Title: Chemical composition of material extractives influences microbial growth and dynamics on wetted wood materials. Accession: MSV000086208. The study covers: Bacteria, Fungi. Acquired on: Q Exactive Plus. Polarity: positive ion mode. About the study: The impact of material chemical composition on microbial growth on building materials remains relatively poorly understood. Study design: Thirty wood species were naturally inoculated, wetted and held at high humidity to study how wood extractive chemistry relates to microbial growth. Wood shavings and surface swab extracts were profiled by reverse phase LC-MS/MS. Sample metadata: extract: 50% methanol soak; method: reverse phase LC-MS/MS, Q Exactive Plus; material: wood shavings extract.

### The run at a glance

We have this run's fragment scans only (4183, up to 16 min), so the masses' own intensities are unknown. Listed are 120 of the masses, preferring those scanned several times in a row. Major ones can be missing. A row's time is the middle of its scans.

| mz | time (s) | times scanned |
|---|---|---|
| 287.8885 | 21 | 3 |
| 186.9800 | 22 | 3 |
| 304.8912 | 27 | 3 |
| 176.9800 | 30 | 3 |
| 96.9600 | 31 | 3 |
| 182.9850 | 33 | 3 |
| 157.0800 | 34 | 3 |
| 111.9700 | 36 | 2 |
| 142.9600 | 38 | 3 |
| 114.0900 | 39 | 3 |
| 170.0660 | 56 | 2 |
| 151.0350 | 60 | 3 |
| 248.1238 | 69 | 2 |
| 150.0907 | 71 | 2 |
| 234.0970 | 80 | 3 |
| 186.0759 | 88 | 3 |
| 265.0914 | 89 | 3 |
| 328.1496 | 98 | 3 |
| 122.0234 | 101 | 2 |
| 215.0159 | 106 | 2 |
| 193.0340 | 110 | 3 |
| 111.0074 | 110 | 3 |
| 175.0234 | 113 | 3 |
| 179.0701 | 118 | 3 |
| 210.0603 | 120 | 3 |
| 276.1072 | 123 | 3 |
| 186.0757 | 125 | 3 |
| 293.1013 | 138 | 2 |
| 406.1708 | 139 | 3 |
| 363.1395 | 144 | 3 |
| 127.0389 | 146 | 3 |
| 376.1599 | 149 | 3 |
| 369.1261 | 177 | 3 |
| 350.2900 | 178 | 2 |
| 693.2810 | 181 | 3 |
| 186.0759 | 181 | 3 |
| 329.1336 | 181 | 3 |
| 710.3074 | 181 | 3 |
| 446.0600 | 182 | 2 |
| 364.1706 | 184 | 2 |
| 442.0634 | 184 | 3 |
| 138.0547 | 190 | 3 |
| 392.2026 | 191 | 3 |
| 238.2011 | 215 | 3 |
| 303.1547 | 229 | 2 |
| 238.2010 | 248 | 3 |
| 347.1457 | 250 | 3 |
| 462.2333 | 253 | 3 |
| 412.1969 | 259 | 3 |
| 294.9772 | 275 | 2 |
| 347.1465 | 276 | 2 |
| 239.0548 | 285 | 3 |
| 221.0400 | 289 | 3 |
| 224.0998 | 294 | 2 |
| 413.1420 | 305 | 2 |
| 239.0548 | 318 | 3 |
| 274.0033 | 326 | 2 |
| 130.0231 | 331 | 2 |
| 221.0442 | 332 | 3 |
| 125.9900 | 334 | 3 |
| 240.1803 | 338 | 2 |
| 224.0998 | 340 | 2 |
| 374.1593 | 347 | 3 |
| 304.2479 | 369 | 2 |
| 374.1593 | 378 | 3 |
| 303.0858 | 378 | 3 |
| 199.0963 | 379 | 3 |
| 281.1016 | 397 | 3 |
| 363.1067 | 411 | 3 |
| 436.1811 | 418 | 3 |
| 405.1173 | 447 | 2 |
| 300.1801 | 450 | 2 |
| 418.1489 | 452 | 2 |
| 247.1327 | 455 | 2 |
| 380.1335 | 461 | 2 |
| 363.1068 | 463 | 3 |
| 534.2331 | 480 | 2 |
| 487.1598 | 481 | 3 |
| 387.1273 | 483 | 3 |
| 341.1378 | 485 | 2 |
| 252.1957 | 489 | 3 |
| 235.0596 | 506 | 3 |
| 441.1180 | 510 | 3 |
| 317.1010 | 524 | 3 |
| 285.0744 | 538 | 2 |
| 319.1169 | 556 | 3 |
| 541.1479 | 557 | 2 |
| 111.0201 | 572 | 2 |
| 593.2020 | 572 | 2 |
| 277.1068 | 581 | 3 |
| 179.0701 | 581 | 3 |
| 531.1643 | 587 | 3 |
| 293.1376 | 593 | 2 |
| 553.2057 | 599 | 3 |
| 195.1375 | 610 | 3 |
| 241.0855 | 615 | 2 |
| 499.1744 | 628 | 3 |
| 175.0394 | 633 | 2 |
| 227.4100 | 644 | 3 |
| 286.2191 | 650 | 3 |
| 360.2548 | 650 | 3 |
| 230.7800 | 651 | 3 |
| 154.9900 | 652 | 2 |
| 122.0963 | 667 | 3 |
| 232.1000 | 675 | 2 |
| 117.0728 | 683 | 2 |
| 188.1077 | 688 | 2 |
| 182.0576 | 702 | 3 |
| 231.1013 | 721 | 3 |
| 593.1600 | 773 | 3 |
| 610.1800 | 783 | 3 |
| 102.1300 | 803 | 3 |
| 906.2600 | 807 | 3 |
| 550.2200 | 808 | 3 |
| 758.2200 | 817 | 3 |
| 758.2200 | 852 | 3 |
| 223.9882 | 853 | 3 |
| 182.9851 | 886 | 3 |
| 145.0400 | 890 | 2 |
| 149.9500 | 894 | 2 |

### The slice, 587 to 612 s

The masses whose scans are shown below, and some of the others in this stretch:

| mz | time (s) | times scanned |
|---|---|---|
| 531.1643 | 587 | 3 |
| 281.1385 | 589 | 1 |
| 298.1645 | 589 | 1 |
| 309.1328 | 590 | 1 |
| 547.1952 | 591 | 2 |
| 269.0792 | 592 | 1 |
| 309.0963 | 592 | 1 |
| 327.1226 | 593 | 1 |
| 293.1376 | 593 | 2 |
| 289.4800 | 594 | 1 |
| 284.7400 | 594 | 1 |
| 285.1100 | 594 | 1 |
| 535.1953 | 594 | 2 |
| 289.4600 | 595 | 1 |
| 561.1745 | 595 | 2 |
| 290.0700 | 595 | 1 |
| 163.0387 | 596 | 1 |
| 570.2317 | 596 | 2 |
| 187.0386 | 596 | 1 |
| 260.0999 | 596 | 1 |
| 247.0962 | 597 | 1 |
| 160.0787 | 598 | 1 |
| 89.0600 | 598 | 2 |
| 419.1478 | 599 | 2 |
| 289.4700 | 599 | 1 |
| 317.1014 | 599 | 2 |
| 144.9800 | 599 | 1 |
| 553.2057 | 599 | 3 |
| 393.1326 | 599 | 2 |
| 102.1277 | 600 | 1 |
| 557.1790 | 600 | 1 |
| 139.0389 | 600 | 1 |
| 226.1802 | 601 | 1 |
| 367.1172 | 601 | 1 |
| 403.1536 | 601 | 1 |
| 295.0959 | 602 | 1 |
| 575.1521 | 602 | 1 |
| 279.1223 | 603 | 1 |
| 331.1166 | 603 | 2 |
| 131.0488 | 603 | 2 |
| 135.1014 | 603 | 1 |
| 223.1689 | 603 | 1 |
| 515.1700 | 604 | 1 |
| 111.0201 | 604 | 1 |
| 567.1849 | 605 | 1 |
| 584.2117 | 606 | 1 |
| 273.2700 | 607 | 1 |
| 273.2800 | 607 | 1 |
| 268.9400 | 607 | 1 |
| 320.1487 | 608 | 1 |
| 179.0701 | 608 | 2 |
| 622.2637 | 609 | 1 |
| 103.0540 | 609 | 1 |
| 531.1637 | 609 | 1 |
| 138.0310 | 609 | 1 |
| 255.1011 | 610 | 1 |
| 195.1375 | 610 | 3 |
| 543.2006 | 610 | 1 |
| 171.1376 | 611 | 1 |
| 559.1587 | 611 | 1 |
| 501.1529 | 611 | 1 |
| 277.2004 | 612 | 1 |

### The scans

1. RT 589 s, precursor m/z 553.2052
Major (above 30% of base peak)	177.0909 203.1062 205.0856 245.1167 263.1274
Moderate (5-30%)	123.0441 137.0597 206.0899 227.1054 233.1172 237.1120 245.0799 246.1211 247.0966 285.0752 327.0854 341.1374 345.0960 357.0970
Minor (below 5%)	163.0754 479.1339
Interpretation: Candidate ion formulas, none certain: C30H33O10+, score 0.31; C28H34NaO10+, score 0.18.

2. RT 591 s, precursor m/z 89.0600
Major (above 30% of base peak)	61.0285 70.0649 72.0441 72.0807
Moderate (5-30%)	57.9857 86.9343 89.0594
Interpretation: Losses from the precursor: C2H4 to 61.0285. Low-mass fragments fit 61.0285 C2H5O2+.

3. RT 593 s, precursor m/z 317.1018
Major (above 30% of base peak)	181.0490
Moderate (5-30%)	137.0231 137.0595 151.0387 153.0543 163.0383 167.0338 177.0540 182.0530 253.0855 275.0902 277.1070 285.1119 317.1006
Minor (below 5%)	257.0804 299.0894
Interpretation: Ion formula C17H17O6+; adduct and structure open.
Peak formulas, by exact mass: 137.0231 = C7H5O3+ loss of C10H12O3; 137.0595 = C8H9O2+ loss of C9H8O4; 151.0387 = C8H7O3+ loss of C9H10O3; 153.0543 = C8H9O3+ loss of C9H8O3; 163.0383 = C9H7O3+ loss of C8H10O3; 167.0338 = C8H7O4+ loss of C9H10O2; 177.0540 = C10H9O3+ loss of C7H8O3; 181.0490 = C9H9O4+ loss of C8H8O2; 253.0855 = C16H13O3+ loss of CH2O2 + H2O; 275.0902 = C15H15O5+ loss of C2H2O; 299.0894 = C17H15O5+ loss of H2O; 317.1006 = C17H17O6+ precursor

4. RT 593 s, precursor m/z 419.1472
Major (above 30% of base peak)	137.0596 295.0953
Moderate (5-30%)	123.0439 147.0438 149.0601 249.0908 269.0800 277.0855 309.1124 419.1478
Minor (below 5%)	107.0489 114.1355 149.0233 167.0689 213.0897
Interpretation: Candidate ion formulas, none certain: C25H23O6+, score 0.22.

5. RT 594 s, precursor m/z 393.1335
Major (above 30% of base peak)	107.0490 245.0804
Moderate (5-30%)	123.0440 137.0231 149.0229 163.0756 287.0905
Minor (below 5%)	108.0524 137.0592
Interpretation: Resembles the [M+H]+ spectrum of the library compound (Cc1c(O)ccc2c1OCC(c1ccc(O)cc1)C2c1ccc(O)cc1, m/z 349.1434); the precursor differs by +CO2. So [M+H]+ of C23H20O6. The scaffold is a hypothesis.
Peak formulas, by exact mass: 107.0490 = C7H7O+; 123.0440 = C7H7O2+; 137.0592 = C8H9O2+; 245.0804 = C14H13O4+ loss of C9H8O2; 287.0905 = C16H15O5+ loss of C7H6O

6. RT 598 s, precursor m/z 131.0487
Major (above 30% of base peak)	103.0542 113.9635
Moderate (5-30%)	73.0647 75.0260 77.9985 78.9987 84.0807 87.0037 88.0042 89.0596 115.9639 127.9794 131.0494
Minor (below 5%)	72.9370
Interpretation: Ion formula probably C9H7O+. A better scan would help confirm this. Some main peaks are unassigned, so the spectrum may be mixed.

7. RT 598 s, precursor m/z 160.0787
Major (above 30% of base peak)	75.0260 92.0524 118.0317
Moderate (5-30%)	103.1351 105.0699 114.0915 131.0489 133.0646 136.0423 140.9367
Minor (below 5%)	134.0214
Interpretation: Ion formula probably C7H14NOS+.
Peak formulas, by exact mass: 75.0260 = C3H7S+ loss of C4H7NO; 92.0524 = C3H10NS+ loss of C4H4O; 114.0915 = C6H12NO+ loss of CH2S; 118.0317 = C4H8NOS+ loss of C3H6

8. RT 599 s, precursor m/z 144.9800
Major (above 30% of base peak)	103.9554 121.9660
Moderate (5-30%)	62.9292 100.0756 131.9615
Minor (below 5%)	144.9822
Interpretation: Likely inorganic or metal-containing ion.

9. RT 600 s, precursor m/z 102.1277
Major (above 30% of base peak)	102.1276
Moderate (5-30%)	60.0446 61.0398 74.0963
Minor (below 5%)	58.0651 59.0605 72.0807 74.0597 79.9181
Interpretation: Ion formula C6H16N+; adduct and structure open.

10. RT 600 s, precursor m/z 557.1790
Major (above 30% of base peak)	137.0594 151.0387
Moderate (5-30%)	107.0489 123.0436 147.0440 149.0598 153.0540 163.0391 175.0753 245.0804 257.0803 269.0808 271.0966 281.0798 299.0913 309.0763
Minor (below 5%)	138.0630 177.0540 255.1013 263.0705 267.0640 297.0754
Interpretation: Candidate ion formulas, none certain: C32H29O9+, score 0.17.

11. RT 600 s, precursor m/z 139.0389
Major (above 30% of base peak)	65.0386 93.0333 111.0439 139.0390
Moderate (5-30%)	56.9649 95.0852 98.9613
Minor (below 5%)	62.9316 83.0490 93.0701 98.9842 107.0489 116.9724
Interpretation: Tentatively 3,4-Dihydroxybenzaldehyde, O=Cc1ccc(O)c(O)c1 (C7H6O3, [M+H]+).
Peak formulas, by exact mass: 65.0386 = C5H5+ loss of C2H2O3; 83.0490 = C5H7O+ loss of C2O2; 93.0333 = C6H5O+ loss of CH2O2; 111.0439 = C6H7O2+ loss of CO; 139.0390 = C7H7O3+ precursor
Possible structures for C7H6O3 [M+H]+ (probability): 0.59 3,4-Dihydroxybenzaldehyde, O=Cc1ccc(O)c(O)c1; 0.06 2,3-Dihydroxybenzaldehyde, O=Cc1cccc(O)c1O; 0.04 2,5-Dihydroxybenzaldehyde, O=Cc1cc(O)ccc1O; 0.31 something else

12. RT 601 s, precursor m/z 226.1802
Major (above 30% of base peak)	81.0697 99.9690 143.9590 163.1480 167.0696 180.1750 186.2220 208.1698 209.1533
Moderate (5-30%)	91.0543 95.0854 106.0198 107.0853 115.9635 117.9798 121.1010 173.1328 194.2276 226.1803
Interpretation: Ion formula C13H24NO2+; adduct and structure open.
Peak formulas, by exact mass: 81.0697 = C6H9+ loss of C7H15NO2; 91.0543 = C7H7+; 95.0854 = C7H11+ loss of C6H13NO2; 107.0853 = C8H11+ loss of C5H13NO2; 121.1010 = C9H13+ loss of C4H11NO2; 163.1480 = C12H19+ loss of CH5NO2; 173.1328 = C13H17+ loss of 2 H2O + NH3; 180.1750 = C12H22N+ loss of CH2O2; 208.1698 = C13H22NO+ loss of H2O; 209.1533 = C13H21O2+ loss of NH3; 226.1803 = C13H24NO2+ precursor

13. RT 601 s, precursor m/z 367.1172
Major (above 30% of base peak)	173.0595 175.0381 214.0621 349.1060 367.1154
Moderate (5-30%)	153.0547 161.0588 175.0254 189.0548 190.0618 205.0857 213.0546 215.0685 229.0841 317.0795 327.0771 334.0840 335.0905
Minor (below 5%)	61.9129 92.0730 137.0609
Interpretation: Ion formula probably C21H19O6+.
Peak formulas, by exact mass: 137.0609 = C8H9O2+; 153.0547 = C8H9O3+; 161.0588 = C10H9O2+; 173.0595 = C11H9O2+ loss of C10H10O4; 175.0381 = C10H7O3+ loss of C11H12O3; 189.0548 = C11H9O3+ loss of C10H10O3; 205.0857 = C12H13O3+ loss of C9H6O3; 213.0546 = C13H9O3+ loss of C8H10O3; 215.0685 = C13H11O3+ loss of C8H8O3; 229.0841 = C14H13O3+ loss of C7H6O3; 317.0795 = C20H13O4+; 335.0905 = C20H15O5+ loss of CH4O; 349.1060 = C21H17O5+ loss of H2O; 367.1154 = C21H19O6+ precursor
Possible structures for C21H18O6 [M+H]+ (probability): 0.14 CC1(C)Oc2cc3oc(=O)ccc3cc2CC1OC(=O)C=Cc1ccoc1; 0.86 something else

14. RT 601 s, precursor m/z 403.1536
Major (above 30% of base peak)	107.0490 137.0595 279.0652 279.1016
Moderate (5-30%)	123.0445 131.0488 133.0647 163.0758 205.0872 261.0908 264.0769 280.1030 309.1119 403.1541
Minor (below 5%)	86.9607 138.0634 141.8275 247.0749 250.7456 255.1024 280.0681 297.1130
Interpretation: Likely formula C25H22O5 ([M+H]+, ion C25H23O5+).
Peak formulas, by exact mass: 107.0490 = C7H7O+; 123.0445 = C7H7O2+; 131.0488 = C9H7O+; 133.0647 = C9H9O+; 137.0595 = C8H9O2+; 163.0758 = C10H11O2+; 205.0872 = C12H13O3+ loss of C13H10O2; 247.0749 = C17H11O2+ loss of C8H12O3; 255.1024 = C16H15O3+ loss of C9H8O2; 261.0908 = C18H13O2+ loss of C7H10O3; 279.0652 = C17H11O4+ loss of C8H12O; 279.1016 = C18H15O3+ loss of C7H8O2; 297.1130 = C18H17O4+ loss of C7H6O; 309.1119 = C19H17O4+ loss of C6H6O; 403.1541 = C25H23O5+ precursor

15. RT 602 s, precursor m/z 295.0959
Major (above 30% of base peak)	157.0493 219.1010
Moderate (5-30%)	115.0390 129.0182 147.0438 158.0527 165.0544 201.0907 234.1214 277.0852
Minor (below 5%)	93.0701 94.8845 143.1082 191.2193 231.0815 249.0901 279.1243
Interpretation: Candidate ion formulas, none certain: C18H15O4+, score 0.81; C13H16ClN4O2+, score 0.18. If C18H15O4+: fragment formulas: 277.0852 C18H13O3+, 249.0901 C17H13O2+, 231.0815 C17H11O+, 165.0544 C9H9O3+, 157.0493 C7H9O4+, 147.0438 C9H7O2+, 129.0182 C5H5O4+, 115.0390 C5H7O3+, 93.0701 C7H9+.

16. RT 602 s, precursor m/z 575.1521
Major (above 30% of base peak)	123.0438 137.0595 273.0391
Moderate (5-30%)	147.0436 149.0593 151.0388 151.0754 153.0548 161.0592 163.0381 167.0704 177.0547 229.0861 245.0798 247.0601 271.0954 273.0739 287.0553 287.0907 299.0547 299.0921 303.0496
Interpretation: Ion formula probably C31H27O11+. This ion alone may not settle the call.
Peak formulas, by exact mass: 123.0438 = C7H7O2+; 137.0595 = C8H9O2+; 147.0436 = C9H7O2+; 149.0593 = C9H9O2+; 151.0388 = C8H7O3+; 151.0754 = C9H11O2+; 153.0548 = C8H9O3+; 161.0592 = C10H9O2+; 163.0381 = C9H7O3+; 167.0704 = C9H11O3+; 177.0547 = C10H9O3+; 229.0861 = C14H13O3+; 245.0798 = C14H13O4+; 247.0601 = C13H11O5+; 271.0954 = C16H15O4+; 273.0391 = C14H9O6+; 273.0739 = C15H13O5+; 287.0553 = C15H11O6+; 287.0907 = C16H15O5+; 299.0547 = C16H11O6+; 299.0921 = C17H15O5+; 303.0496 = C15H11O7+

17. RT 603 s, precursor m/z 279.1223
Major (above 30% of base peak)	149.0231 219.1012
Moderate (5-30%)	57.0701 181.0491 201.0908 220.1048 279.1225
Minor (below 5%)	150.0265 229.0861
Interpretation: Ion formula C15H19O5+; adduct and structure open.
Peak formulas, by exact mass: 57.0701 = C4H9+; 149.0231 = C8H5O3+ loss of C7H14O2; 181.0491 = C9H9O4+ loss of C6H10O; 201.0908 = C13H13O2+ loss of C2H6O3; 219.1012 = C13H15O3+ loss of C2H4O2; 279.1225 = C15H19O5+ precursor

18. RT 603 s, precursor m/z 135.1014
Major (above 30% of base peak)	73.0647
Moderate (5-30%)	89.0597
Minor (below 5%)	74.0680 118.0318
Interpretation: [M+H]+ of C6H14O3, probably 2-(2-Ethoxyethoxy)ethanol, CCOCCOCCO. Class: Organooxygen compounds.
Peak formulas, by exact mass: 73.0647 = C4H9O+ (*CCOCC); 89.0597 = C4H9O2+ loss of C2H6O
Possible structures for C6H14O3 [M+H]+ (probability): 0.80 2-(2-Ethoxyethoxy)ethanol, CCOCCOCCO; 0.20 something else

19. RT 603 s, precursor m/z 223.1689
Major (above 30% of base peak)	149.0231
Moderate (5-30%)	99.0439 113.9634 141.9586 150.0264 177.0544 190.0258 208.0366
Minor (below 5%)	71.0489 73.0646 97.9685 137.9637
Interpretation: Ion formula probably C14H23O2+. Some main peaks are unassigned, so the spectrum may be mixed.

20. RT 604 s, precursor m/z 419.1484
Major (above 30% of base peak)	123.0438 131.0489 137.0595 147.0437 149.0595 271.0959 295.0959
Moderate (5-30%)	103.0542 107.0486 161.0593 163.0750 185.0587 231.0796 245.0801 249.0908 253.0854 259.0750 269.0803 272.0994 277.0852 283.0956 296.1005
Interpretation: Low-mass fragments fit 103.0542 C8H7+. Candidate ion formulas, none certain: C25H23O6+, score 0.27.

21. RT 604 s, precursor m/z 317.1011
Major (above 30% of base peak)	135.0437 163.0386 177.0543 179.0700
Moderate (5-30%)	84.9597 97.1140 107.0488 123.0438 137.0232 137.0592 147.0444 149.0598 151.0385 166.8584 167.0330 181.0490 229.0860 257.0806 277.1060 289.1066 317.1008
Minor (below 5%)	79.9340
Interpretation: Likely formula C17H16O6 ([M+H]+, ion C17H17O6+).
Peak formulas, by exact mass: 107.0488 = C7H7O+; 123.0438 = C7H7O2+ loss of C10H10O4; 135.0437 = C8H7O2+ loss of C9H10O4; 137.0232 = C7H5O3+ loss of C10H12O3; 137.0592 = C8H9O2+ loss of C9H8O4; 147.0444 = C9H7O2+ loss of C8H10O4; 149.0598 = C9H9O2+ loss of C8H8O4; 151.0385 = C8H7O3+ loss of C9H10O3; 163.0386 = C9H7O3+ loss of C8H10O3; 167.0330 = C8H7O4+ loss of C9H10O2; 177.0543 = C10H9O3+ loss of C7H8O3; 179.0700 = C10H11O3+ loss of C7H6O3; 181.0490 = C9H9O4+ loss of C8H8O2; 229.0860 = C14H13O3+ loss of C3H4O3; 257.0806 = C15H13O4+ loss of C2H4O2; 289.1066 = C16H17O5+ loss of CO; 317.1008 = C17H17O6+ precursor
Possible structures for C17H16O6 [M+H]+ (probability): 0.10 COc1cc(C2COc3cc(O)ccc3C2=O)cc(OC)c1O; 0.09 violanone, COc1ccc(C2COc3cc(O)ccc3C2=O)c(OC)c1O; 0.08 COc1cc(C2COc3cc(O)ccc3C2=O)cc(O)c1OC (in silico); 0.73 something else

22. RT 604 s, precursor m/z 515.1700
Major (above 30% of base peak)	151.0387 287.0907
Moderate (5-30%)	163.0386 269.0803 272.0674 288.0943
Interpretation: Ion formula probably C30H27O8+. A better scan would help confirm this.
Peak formulas, by exact mass: 151.0387 = C8H7O3+; 163.0386 = C9H7O3+; 269.0803 = C16H13O4+; 287.0907 = C16H15O5+

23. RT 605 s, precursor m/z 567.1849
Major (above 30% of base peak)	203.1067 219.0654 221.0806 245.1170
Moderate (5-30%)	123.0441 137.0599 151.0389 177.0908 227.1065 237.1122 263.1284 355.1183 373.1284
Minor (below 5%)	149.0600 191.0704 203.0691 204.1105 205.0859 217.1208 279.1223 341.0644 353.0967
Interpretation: Candidate ion formulas, none certain: C30H31O11+, score 0.22.

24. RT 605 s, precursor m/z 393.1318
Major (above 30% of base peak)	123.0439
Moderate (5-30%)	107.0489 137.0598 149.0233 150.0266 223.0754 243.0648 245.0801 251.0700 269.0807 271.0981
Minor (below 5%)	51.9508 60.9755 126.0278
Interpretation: Candidate ion formulas, none certain: C15H25N2O8S+, score 0.18.

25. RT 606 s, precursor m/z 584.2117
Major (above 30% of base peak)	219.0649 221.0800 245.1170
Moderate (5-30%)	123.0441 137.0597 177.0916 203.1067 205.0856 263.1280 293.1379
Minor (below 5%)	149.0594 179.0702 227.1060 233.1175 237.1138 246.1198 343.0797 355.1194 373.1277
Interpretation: Candidate ion formulas, none certain: C30H34NO11+, score 0.28.

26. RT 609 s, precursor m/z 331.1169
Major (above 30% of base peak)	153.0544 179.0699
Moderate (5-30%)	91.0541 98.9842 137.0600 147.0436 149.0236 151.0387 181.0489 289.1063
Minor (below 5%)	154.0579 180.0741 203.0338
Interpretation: Likely formula C18H18O6 ([M+H]+, ion C18H19O6+).
Peak formulas, by exact mass: 91.0541 = C7H7+; 137.0600 = C8H9O2+ loss of C10H10O4; 147.0436 = C9H7O2+ loss of C9H12O4; 149.0236 = C8H5O3+ loss of C10H14O3; 151.0387 = C8H7O3+ loss of C10H12O3; 153.0544 = C8H9O3+ loss of C10H10O3; 179.0699 = C10H11O3+ loss of C8H8O3; 181.0489 = C9H9O4+ loss of C9H10O2; 289.1063 = C16H17O5+ loss of C2H2O
Possible structures for C18H18O6 [M+H]+ (probability): 0.06 COc1cc(C=O)ccc1OCCOc1ccc(C=O)cc1OC; 0.05 Peniphenone C, CC(=O)c1cc(C)c(O)c(CC2=C(C)C(=O)C(=O)C(C)=C2O)c1O; 0.89 something else

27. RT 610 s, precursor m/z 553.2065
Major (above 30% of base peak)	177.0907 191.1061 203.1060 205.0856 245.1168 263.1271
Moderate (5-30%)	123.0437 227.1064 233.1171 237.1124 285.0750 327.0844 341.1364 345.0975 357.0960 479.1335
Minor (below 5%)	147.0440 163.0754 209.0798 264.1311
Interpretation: Candidate ion formulas, none certain: C30H33O10+, score 0.23.

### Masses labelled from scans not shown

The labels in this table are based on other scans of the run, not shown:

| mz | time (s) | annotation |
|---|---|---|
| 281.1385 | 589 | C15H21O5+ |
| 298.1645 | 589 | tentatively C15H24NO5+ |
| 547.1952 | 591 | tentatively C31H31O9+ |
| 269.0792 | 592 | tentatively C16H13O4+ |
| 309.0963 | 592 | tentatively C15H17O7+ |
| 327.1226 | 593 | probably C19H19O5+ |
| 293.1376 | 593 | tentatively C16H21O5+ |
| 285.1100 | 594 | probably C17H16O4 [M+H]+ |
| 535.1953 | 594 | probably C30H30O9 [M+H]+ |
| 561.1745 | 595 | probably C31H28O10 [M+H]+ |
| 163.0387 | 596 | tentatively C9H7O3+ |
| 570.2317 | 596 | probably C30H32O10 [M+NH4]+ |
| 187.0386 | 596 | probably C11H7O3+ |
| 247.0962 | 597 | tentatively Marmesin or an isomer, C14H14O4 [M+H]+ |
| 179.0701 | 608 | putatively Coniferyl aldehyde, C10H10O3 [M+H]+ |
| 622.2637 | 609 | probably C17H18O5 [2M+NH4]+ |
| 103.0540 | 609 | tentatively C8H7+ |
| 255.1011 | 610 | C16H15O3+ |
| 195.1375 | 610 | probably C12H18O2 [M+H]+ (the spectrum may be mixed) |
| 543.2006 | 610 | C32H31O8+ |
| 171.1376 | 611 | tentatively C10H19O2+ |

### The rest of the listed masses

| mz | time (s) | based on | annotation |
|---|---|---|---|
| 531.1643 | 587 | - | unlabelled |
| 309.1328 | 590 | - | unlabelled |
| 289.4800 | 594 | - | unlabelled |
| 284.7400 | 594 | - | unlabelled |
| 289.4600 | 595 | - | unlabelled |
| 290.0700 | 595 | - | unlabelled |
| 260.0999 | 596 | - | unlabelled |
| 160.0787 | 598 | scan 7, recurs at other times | tentatively C7H14NOS+ (perhaps background, or a peak's tail) |
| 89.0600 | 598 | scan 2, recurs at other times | unlabelled (perhaps background, or a peak's tail) |
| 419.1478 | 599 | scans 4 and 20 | unlabelled |
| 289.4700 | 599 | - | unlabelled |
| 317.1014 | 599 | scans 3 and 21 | probably C17H16O6 [M+H]+ |
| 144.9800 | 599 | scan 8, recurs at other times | probably an inorganic or metal-containing ion (perhaps background, or a peak's tail) |
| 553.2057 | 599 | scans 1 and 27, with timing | probably [M+H]+ of the molecule that gives 570.2317 (C30H32O10) |
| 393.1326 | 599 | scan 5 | probably C23H20O6 [M+H]+ |
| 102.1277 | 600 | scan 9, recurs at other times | probably C6H16N+ (perhaps background, or a peak's tail) |
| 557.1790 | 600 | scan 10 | unlabelled |
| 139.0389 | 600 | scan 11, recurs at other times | tentatively 3,4-Dihydroxybenzaldehyde, C7H6O3 [M+H]+ (perhaps background, or a peak's tail) |
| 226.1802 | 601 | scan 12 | C13H24NO2+ |
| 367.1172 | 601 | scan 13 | tentatively C21H19O6+ |
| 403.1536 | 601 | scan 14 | probably C25H22O5 [M+H]+ |
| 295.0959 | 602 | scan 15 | unlabelled |
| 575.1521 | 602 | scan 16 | tentatively C31H27O11+ |
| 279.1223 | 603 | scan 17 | C15H19O5+ |
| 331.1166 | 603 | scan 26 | probably C18H18O6 [M+H]+ |
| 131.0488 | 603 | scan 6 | tentatively C9H7O+ (the spectrum may be mixed) |
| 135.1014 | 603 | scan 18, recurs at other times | likely 2-(2-Ethoxyethoxy)ethanol, C6H14O3 [M+H]+, usually a lab contaminant (perhaps background, or a peak's tail) |
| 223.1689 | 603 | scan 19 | tentatively C14H23O2+ (the spectrum may be mixed) |
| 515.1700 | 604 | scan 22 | tentatively C30H27O8+ |
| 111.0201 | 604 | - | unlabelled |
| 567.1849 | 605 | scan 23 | unlabelled |
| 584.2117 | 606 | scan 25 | unlabelled |
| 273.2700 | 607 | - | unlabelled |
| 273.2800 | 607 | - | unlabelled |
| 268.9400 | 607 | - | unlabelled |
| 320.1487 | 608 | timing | probably [M+NH4]+ of the molecule that gives 622.2637 (C17H18O5) |
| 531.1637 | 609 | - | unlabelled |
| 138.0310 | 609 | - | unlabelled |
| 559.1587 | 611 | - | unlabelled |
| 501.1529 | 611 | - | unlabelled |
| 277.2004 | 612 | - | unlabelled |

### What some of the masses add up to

- At 596 s, 2 masses probably come from one molecule, C30H32O10: 570.2317 [M+NH4]+ and 553.2057 [M+H]+.
- At 609 s, 2 masses probably come from one molecule, C17H18O5: 622.2637 [2M+NH4]+ and 320.1487 [M+NH4]+.